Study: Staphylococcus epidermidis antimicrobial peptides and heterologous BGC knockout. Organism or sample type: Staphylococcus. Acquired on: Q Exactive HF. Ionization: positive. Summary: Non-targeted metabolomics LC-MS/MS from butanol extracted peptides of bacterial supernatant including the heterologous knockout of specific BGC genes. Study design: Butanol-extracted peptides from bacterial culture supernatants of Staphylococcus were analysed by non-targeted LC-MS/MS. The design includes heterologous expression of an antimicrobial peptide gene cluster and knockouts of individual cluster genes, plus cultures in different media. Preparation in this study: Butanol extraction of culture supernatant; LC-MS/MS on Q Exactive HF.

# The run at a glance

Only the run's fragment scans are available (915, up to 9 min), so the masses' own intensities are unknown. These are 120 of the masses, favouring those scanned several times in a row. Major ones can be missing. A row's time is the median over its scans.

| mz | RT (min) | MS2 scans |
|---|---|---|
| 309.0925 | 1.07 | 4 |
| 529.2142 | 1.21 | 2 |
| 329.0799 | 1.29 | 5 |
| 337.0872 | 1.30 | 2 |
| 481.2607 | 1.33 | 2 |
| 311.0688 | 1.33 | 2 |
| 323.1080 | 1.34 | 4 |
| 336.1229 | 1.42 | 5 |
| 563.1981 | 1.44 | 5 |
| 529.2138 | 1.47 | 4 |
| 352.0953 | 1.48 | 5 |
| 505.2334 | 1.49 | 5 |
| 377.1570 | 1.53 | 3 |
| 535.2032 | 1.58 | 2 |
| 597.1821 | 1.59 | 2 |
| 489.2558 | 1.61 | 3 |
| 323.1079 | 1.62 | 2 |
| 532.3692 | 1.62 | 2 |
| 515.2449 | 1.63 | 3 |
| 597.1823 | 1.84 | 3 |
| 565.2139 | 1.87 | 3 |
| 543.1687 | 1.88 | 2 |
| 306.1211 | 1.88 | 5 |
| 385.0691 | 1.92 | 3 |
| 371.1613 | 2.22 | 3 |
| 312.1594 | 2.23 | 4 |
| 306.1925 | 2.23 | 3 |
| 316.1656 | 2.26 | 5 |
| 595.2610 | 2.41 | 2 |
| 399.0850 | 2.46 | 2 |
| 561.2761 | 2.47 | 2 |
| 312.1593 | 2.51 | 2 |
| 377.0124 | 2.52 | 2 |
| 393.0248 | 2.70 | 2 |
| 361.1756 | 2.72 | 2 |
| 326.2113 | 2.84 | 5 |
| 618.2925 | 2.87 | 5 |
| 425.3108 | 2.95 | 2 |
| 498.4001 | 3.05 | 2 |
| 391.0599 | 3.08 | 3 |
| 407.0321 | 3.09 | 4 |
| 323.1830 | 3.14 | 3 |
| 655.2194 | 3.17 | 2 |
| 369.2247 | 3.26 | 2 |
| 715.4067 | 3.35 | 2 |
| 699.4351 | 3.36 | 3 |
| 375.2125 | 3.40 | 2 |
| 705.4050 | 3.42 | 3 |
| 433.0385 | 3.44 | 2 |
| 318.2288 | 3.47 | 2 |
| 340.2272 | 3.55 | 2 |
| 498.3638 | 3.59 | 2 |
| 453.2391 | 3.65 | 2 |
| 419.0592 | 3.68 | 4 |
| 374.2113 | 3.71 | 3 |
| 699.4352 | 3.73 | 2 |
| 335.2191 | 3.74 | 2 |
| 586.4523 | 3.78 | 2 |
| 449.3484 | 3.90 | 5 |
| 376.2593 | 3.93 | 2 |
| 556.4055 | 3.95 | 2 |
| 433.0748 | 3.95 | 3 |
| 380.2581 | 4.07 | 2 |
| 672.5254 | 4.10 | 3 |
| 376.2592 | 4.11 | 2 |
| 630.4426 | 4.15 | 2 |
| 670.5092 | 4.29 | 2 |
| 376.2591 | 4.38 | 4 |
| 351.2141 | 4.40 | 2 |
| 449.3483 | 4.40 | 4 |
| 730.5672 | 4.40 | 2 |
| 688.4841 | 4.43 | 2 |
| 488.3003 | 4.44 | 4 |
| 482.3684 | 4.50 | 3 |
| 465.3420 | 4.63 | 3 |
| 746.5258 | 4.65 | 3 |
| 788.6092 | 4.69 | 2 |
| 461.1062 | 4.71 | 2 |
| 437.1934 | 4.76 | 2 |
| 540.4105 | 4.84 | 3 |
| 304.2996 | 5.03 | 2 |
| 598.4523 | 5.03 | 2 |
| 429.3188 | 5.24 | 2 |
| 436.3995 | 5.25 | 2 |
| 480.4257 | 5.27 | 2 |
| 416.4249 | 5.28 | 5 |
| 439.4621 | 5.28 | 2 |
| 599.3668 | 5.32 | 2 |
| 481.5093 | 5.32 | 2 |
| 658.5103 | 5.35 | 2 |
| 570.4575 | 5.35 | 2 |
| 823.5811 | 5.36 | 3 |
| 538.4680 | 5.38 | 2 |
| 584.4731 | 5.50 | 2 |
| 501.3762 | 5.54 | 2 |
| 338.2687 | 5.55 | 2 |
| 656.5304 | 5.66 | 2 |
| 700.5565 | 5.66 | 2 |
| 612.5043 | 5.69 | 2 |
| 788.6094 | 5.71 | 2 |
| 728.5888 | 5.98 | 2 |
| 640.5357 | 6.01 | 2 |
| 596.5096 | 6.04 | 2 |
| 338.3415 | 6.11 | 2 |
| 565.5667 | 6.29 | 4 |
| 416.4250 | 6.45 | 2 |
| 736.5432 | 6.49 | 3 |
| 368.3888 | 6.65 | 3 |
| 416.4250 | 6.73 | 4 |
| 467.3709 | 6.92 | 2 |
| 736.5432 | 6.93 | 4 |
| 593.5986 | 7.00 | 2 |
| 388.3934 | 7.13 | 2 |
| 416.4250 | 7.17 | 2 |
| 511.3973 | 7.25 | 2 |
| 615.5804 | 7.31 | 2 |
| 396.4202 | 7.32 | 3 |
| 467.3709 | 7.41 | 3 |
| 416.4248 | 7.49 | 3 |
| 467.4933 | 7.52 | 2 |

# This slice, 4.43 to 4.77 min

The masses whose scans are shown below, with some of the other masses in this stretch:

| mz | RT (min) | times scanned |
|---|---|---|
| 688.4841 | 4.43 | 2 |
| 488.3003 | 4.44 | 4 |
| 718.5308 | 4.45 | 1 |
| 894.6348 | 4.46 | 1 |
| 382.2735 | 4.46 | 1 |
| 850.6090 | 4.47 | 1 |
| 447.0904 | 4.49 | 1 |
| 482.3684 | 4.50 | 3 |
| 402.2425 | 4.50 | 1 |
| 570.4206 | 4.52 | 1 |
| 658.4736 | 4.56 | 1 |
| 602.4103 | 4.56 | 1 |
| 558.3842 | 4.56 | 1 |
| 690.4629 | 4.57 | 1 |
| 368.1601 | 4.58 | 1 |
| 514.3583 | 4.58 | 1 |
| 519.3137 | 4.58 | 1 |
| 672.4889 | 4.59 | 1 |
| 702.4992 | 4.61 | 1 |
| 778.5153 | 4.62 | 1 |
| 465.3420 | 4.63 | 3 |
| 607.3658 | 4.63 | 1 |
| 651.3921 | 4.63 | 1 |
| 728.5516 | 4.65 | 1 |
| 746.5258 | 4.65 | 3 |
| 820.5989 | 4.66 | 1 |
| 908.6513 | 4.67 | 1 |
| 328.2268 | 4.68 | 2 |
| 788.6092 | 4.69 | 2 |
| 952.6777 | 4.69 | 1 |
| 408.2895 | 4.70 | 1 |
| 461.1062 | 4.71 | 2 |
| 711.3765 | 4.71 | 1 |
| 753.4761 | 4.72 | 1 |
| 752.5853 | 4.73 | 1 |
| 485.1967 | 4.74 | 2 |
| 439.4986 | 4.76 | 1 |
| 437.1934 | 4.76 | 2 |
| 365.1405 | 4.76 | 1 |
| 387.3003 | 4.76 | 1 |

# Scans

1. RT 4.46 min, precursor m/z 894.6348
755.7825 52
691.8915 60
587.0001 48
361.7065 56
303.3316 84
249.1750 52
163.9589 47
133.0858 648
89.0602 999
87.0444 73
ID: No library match. No formula scored well. Small ions: 133.0858 C6H13O3+, 89.0602 C4H9O2+, 87.0444 C4H7O2+. Often a marker: 133.0858 (polyethylene glycol unit), 89.0602 (polyethylene glycol unit); isomers are possible.

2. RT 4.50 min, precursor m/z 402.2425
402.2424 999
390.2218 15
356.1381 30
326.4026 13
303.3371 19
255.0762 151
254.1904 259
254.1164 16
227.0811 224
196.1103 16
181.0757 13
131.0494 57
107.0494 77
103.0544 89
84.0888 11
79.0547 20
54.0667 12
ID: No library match. No formula scored well. Small ions: 107.0494 C7H7O+, 103.0544 C8H7+, 79.0547 C6H7+.

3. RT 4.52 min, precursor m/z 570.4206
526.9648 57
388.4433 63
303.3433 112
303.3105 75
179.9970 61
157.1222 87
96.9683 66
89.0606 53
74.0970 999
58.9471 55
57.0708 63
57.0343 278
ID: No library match. No formula scored well. Small ions: 157.1222 C9H17O2+, 74.0970 C4H12N+.

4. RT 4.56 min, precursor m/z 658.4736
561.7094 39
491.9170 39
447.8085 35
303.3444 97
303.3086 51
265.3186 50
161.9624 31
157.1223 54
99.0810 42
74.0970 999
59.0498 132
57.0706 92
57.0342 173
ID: The ion is C32H68NO12+. (p = 0.91). Likely class: Organooxygen compounds. A better scan would help confirm this.
Peak assignments:
  157.1223: C9H17O2+
  99.0810: C6H11O+
  59.0498: C3H7O+
  57.0706: C4H9+
  57.0342: C3H5O+

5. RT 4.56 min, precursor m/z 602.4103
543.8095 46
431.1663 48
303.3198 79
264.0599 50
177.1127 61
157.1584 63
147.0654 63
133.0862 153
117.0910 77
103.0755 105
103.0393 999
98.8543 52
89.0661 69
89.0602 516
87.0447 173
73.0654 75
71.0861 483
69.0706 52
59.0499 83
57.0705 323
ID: Tentatively CCCCCCCCOCCOCCOCCOCCOCCOCCOCCOCCOCCOCC(=O)O (C28H56O12, [M+NH4]+). (p = 0.63).
Structure candidates for C28H56O12 [M+NH4]+, most likely first:
  CCCCCCCCOCCOCCOCCOCCOCCOCCOCCOCCOCCOCC(=O)O 63%
  other 37%
Peak assignments:
  177.1127: C8H17O4+
  157.1584: C10H21O+
  147.0654: C6H11O4+
  133.0862: C6H13O3+
  117.0910: C6H13O2+
  103.0755: C5H11O2+
  103.0393: C4H7O3+
  89.0602: C4H9O2+
  87.0447: C4H7O2+
  73.0654: C4H9O+
  71.0861: C5H11+
  69.0706: C5H9+
  59.0499: C3H7O+
  57.0705: C4H9+

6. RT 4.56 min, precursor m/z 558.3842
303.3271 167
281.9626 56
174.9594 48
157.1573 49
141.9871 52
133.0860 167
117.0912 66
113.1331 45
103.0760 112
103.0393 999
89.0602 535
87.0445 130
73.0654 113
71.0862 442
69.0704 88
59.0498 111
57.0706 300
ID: Tentatively CCCCCCCCOCCOCCOCCOCCOCCOCCOCCOCCOCC(=O)O (C26H52O11, [M+NH4]+). (p = 0.52).
Structure candidates for C26H52O11 [M+NH4]+, most likely first:
  CCCCCCCCOCCOCCOCCOCCOCCOCCOCCOCCOCC(=O)O 52%
  other 48%
Peak assignments:
  133.0860: C6H13O3+
  117.0912: C6H13O2+
  113.1331: C8H17+
  103.0760: C5H11O2+
  103.0393: C4H7O3+
  89.0602: C4H9O2+
  87.0445: C4H7O2+
  73.0654: C4H9O+
  71.0862: C5H11+
  69.0704: C5H9+
  59.0498: C3H7O+
  57.0706: C4H9+

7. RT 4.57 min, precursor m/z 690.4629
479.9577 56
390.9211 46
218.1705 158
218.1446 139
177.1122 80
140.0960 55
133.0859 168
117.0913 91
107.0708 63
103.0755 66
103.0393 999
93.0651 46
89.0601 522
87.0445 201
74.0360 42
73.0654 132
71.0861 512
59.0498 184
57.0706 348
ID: Likely CCCCCCCCOCCOCCOCCOCCOCCOCCOCCOCCOCCOCCOCCOCC(=O)O (C32H64O14, [M+NH4]+). (p = 0.73).
Structure candidates for C32H64O14 [M+NH4]+, most likely first:
  CCCCCCCCOCCOCCOCCOCCOCCOCCOCCOCCOCCOCCOCCOCC(=O)O 73%
  other 27%
Peak assignments:
  177.1122: C8H17O4+
  133.0859: C6H13O3+
  117.0913: C6H13O2+
  107.0708: C4H11O3+
  103.0755: C5H11O2+
  103.0393: C4H7O3+ (*CCOCC(=O)O)
  89.0601: C4H9O2+
  87.0445: C4H7O2+
  73.0654: C4H9O+
  71.0861: C5H11+ (*CCCCC)
  59.0498: C3H7O+
  57.0706: C4H9+ (*CCCC)

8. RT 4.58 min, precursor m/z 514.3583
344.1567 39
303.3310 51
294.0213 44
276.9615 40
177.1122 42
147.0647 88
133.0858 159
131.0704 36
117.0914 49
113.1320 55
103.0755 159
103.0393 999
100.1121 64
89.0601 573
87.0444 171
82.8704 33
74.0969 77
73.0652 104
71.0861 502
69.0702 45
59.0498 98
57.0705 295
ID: Tentatively CCCCCCCCOCCOCCOCCOCCOCCOCCOCCOCC(=O)O (C24H48O10, [M+NH4]+). (p = 0.64).
Structure candidates for C24H48O10 [M+NH4]+, most likely first:
  CCCCCCCCOCCOCCOCCOCCOCCOCCOCCOCC(=O)O 64%
  other 36%
Peak assignments:
  177.1122: C8H17O4+
  147.0647: C6H11O4+
  133.0858: C6H13O3+
  117.0914: C6H13O2+
  113.1320: C8H17+
  103.0755: C5H11O2+
  103.0393: C4H7O3+
  89.0601: C4H9O2+
  87.0444: C4H7O2+
  73.0652: C4H9O+
  71.0861: C5H11+
  69.0702: C5H9+
  59.0498: C3H7O+
  57.0705: C4H9+

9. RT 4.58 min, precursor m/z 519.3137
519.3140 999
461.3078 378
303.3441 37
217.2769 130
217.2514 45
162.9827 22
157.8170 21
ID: Appears at about the same time as scan 8, and together they fit one molecule, C24H48O10, as [M+NH4]+ there and [M+Na]+ here. The ion is then C24H48NaO10+.

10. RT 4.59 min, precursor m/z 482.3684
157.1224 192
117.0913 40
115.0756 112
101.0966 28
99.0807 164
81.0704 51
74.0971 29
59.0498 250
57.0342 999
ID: C24H52NO8+; most likely C24H48O8 as [M+NH4]+. No structure assigned. (p = 0.88). Likely class: Organooxygen compounds.
Structure candidates for C24H48O8 [M+NH4]+, most likely first:
  C=CCOCC(C)OCC(C)OCC(C)OCC(C)OCC(C)OCC(C)OCC(C)O (in silico) 22%
  other 78%
Peak assignments:
  157.1224: C9H17O2+
  117.0913: C6H13O2+
  115.0756: C6H11O2+
  99.0807: C6H11O+
  81.0704: C6H9+
  59.0498: C3H7O+
  57.0342: C3H5O+

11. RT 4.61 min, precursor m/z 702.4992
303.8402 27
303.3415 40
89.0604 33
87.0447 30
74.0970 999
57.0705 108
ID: Tentative composition C34H72NO13+. A better scan would help confirm this. (p = 0.89).
Peak assignments:
  57.0705: C4H9+

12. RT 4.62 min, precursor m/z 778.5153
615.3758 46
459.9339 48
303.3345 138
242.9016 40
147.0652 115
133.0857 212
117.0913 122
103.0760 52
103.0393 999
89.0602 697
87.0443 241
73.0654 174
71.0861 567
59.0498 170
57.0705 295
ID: Tentative composition C36H76NO16+. (p = 0.51).
Peak assignments:
  147.0652: C6H11O4+
  133.0857: C6H13O3+
  117.0913: C6H13O2+
  103.0760: C5H11O2+
  103.0393: C4H7O3+
  89.0602: C4H9O2+
  87.0443: C4H7O2+
  73.0654: C4H9O+
  71.0861: C5H11+
  59.0498: C3H7O+
  57.0705: C4H9+

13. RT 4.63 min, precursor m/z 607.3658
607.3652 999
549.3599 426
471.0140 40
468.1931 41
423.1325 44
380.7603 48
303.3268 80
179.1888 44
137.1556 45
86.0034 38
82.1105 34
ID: Comes out with scan 5, and the two masses fit one molecule, C28H56O12, as [M+NH4]+ there and [M+Na]+ here. The ion is then C28H56NaO12+.

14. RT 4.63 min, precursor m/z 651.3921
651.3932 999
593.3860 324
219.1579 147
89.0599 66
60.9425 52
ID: The ion is C30H60NaO13+. Another ion of the same compound would help confirm this.

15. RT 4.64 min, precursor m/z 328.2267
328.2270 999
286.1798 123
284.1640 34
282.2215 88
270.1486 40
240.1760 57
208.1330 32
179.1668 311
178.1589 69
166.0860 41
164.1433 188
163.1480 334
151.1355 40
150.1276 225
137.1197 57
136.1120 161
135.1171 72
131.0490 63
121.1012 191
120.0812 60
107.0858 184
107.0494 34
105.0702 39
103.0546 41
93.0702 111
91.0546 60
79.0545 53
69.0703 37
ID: C21H30NO2+; most likely C21H29NO2 as [M+H]+. No structure assigned. (p = 0.88). Likely class: Carboxylic acids and derivatives.
Peak assignments:
  328.2270: C21H30NO2+ (precursor)
  282.2215: C20H28N+ loss of CH2O2
  270.1486: C17H20NO2+ loss of C4H10
  240.1760: C17H22N+ loss of C4H8O2
  208.1330: C12H18NO2+
  178.1589: C12H20N+
  166.0860: C9H12NO2+
  164.1433: C11H18N+
  163.1480: C12H19+
  150.1276: C10H16N+
  136.1120: C9H14N+
  135.1171: C10H15+
  131.0490: C9H7O+
  121.1012: C9H13+
  120.0812: C8H10N+
  107.0858: C8H11+
  107.0494: C7H7O+
  105.0702: C8H9+
  103.0546: C8H7+
  93.0702: C7H9+
  91.0546: C7H7+
  79.0545: C6H7+
  69.0703: C5H9+

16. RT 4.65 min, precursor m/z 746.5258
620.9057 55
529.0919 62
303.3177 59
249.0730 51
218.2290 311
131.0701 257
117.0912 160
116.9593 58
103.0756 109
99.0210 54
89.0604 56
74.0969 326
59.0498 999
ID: The ion is C36H76NO14+. A better scan would help confirm this. (p = 0.92).
Peak assignments:
  131.0701: C6H11O3+
  117.0912: C6H13O2+
  103.0756: C5H11O2+
  89.0604: C4H9O2+
  59.0498: C3H7O+

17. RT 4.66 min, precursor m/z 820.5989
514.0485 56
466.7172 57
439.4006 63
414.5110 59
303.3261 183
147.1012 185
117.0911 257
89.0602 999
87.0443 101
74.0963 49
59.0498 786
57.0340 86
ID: Tentative composition C40H86NO15+. (p = 0.53).
Structure candidates for C40H82O15 [M+NH4]+, most likely first:
  CCCCCCCCCCCCOCCOCCOCCOCCOCCOCCOCCOCCOCCOCCOCCOCCOCCOCCO 6%
  CCCCCCOCCOCCOCCOCCOCCOCCOCCOCCOCCOCCOCCOCCOCCOCCOCCCCCC 4%
  COCC(O)COC(C)COC(C)COC(C)COC(C)COC(C)COC(C)COC(C)COC(C)COC(C)COC(C)COC(C)COC(C)CO 4%
  other 86%
Peak assignments:
  147.1012: C7H15O3+
  117.0911: C6H13O2+
  89.0602: C4H9O2+
  87.0443: C4H7O2+
  59.0498: C3H7O+
  57.0340: C3H5O+

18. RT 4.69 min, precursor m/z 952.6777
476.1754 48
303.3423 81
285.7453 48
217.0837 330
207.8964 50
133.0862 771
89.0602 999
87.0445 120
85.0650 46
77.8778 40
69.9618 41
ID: Tentatively CCCCCCCCCCCCOCCOCCOCCOCCOCCOCCOCCOCCOCCOCCOCCOCCOCCOCCOCCOCCOCCO or a related isomer (C46H94O18, [M+NH4]+). A better scan would help confirm this. (p = 0.51).
Peak assignments:
  133.0862: C6H13O3+
  89.0602: C4H9O2+
  87.0445: C4H7O2+
  85.0650: C5H9O+

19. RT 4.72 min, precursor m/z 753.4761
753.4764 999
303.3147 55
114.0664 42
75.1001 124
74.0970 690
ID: Tentative composition C36H74KO13+. Another ion of the same compound would help confirm this.

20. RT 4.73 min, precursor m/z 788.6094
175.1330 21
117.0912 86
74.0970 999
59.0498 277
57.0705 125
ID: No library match. No formula scored well. Small ions: 117.0912 C6H13O2+, 74.0970 C4H12N+.

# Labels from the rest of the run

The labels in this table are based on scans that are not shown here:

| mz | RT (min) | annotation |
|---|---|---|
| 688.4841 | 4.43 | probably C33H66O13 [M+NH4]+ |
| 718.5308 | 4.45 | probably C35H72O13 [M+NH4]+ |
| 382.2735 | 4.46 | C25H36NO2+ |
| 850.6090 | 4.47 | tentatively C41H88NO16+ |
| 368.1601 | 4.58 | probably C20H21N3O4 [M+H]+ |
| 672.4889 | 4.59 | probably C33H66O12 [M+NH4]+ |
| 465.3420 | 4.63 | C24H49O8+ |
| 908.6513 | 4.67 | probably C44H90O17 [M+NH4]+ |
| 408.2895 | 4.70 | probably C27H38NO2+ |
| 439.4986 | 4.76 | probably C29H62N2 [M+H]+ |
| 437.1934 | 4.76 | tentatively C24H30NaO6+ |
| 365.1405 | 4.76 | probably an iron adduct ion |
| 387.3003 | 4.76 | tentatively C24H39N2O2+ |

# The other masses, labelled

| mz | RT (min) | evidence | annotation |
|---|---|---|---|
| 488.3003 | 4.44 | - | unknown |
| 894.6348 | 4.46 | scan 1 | unknown |
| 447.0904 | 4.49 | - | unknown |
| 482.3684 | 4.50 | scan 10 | probably C24H48O8 [M+NH4]+ |
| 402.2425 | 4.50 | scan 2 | unknown |
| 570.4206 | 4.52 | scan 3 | unknown |
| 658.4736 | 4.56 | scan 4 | probably C32H68NO12+ |
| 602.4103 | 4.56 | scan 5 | tentatively CCCCCCCCOCCOCCOCCOCCOCCOCCOCCOCCOCCOCC(=O)O, C28H56O12 [M+NH4]+, usually a lab contaminant |
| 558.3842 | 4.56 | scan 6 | tentatively CCCCCCCCOCCOCCOCCOCCOCCOCCOCCOCCOCC(=O)O, C26H52O11 [M+NH4]+, usually a lab contaminant |
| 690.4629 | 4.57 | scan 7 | likely CCCCCCCCOCCOCCOCCOCCOCCOCCOCCOCCOCCOCCOCCOCC(=O)O, C32H64O14 [M+NH4]+, usually a lab contaminant |
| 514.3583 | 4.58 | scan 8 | tentatively CCCCCCCCOCCOCCOCCOCCOCCOCCOCCOCC(=O)O, C24H48O10 [M+NH4]+, usually a lab contaminant |
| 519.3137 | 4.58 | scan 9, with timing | probably [M+Na]+ of the molecule that gives 514.3583 (tentatively CCCCCCCCOCCOCCOCCOCCOCCOCCOCCOCC(=O)O), usually a lab contaminant |
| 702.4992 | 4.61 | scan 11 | tentatively C34H72NO13+ |
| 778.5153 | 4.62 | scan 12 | tentatively C36H76NO16+ |
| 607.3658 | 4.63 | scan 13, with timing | probably [M+Na]+ of the molecule that gives 602.4103 (tentatively CCCCCCCCOCCOCCOCCOCCOCCOCCOCCOCCOCCOCC(=O)O), usually a lab contaminant |
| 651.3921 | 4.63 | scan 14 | probably C30H60NaO13+ |
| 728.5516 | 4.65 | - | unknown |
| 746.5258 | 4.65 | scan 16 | probably C36H76NO14+ |
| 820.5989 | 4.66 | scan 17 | tentatively C40H86NO15+ |
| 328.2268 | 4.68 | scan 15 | probably C21H29NO2 [M+H]+ |
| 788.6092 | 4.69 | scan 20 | unknown |
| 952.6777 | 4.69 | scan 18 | tentatively CCCCCCCCCCCCOCCOCCOCCOCCOCCOCCOCCOCCOCCOCCOCCOCCOCCOCCOCCOCCOCCO or an isomer, C46H94O18 [M+NH4]+, usually a lab contaminant |
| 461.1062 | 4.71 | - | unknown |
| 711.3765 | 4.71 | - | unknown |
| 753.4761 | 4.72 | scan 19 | tentatively C36H74KO13+ |
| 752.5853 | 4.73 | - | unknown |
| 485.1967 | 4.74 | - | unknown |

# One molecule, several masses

- At 4.56 min, 2 masses probably come from one molecule, tentatively CCCCCCCCOCCOCCOCCOCCOCCOCCOCCOCCOCCOCC(=O)O (C28H56O12), usually a lab contaminant: 602.4103 [M+NH4]+ and 607.3658 [M+Na]+.
- At 4.58 min, 2 masses probably come from one molecule, tentatively CCCCCCCCOCCOCCOCCOCCOCCOCCOCCOCC(=O)O (C24H48O10), usually a lab contaminant: 514.3583 [M+NH4]+ and 519.3137 [M+Na]+.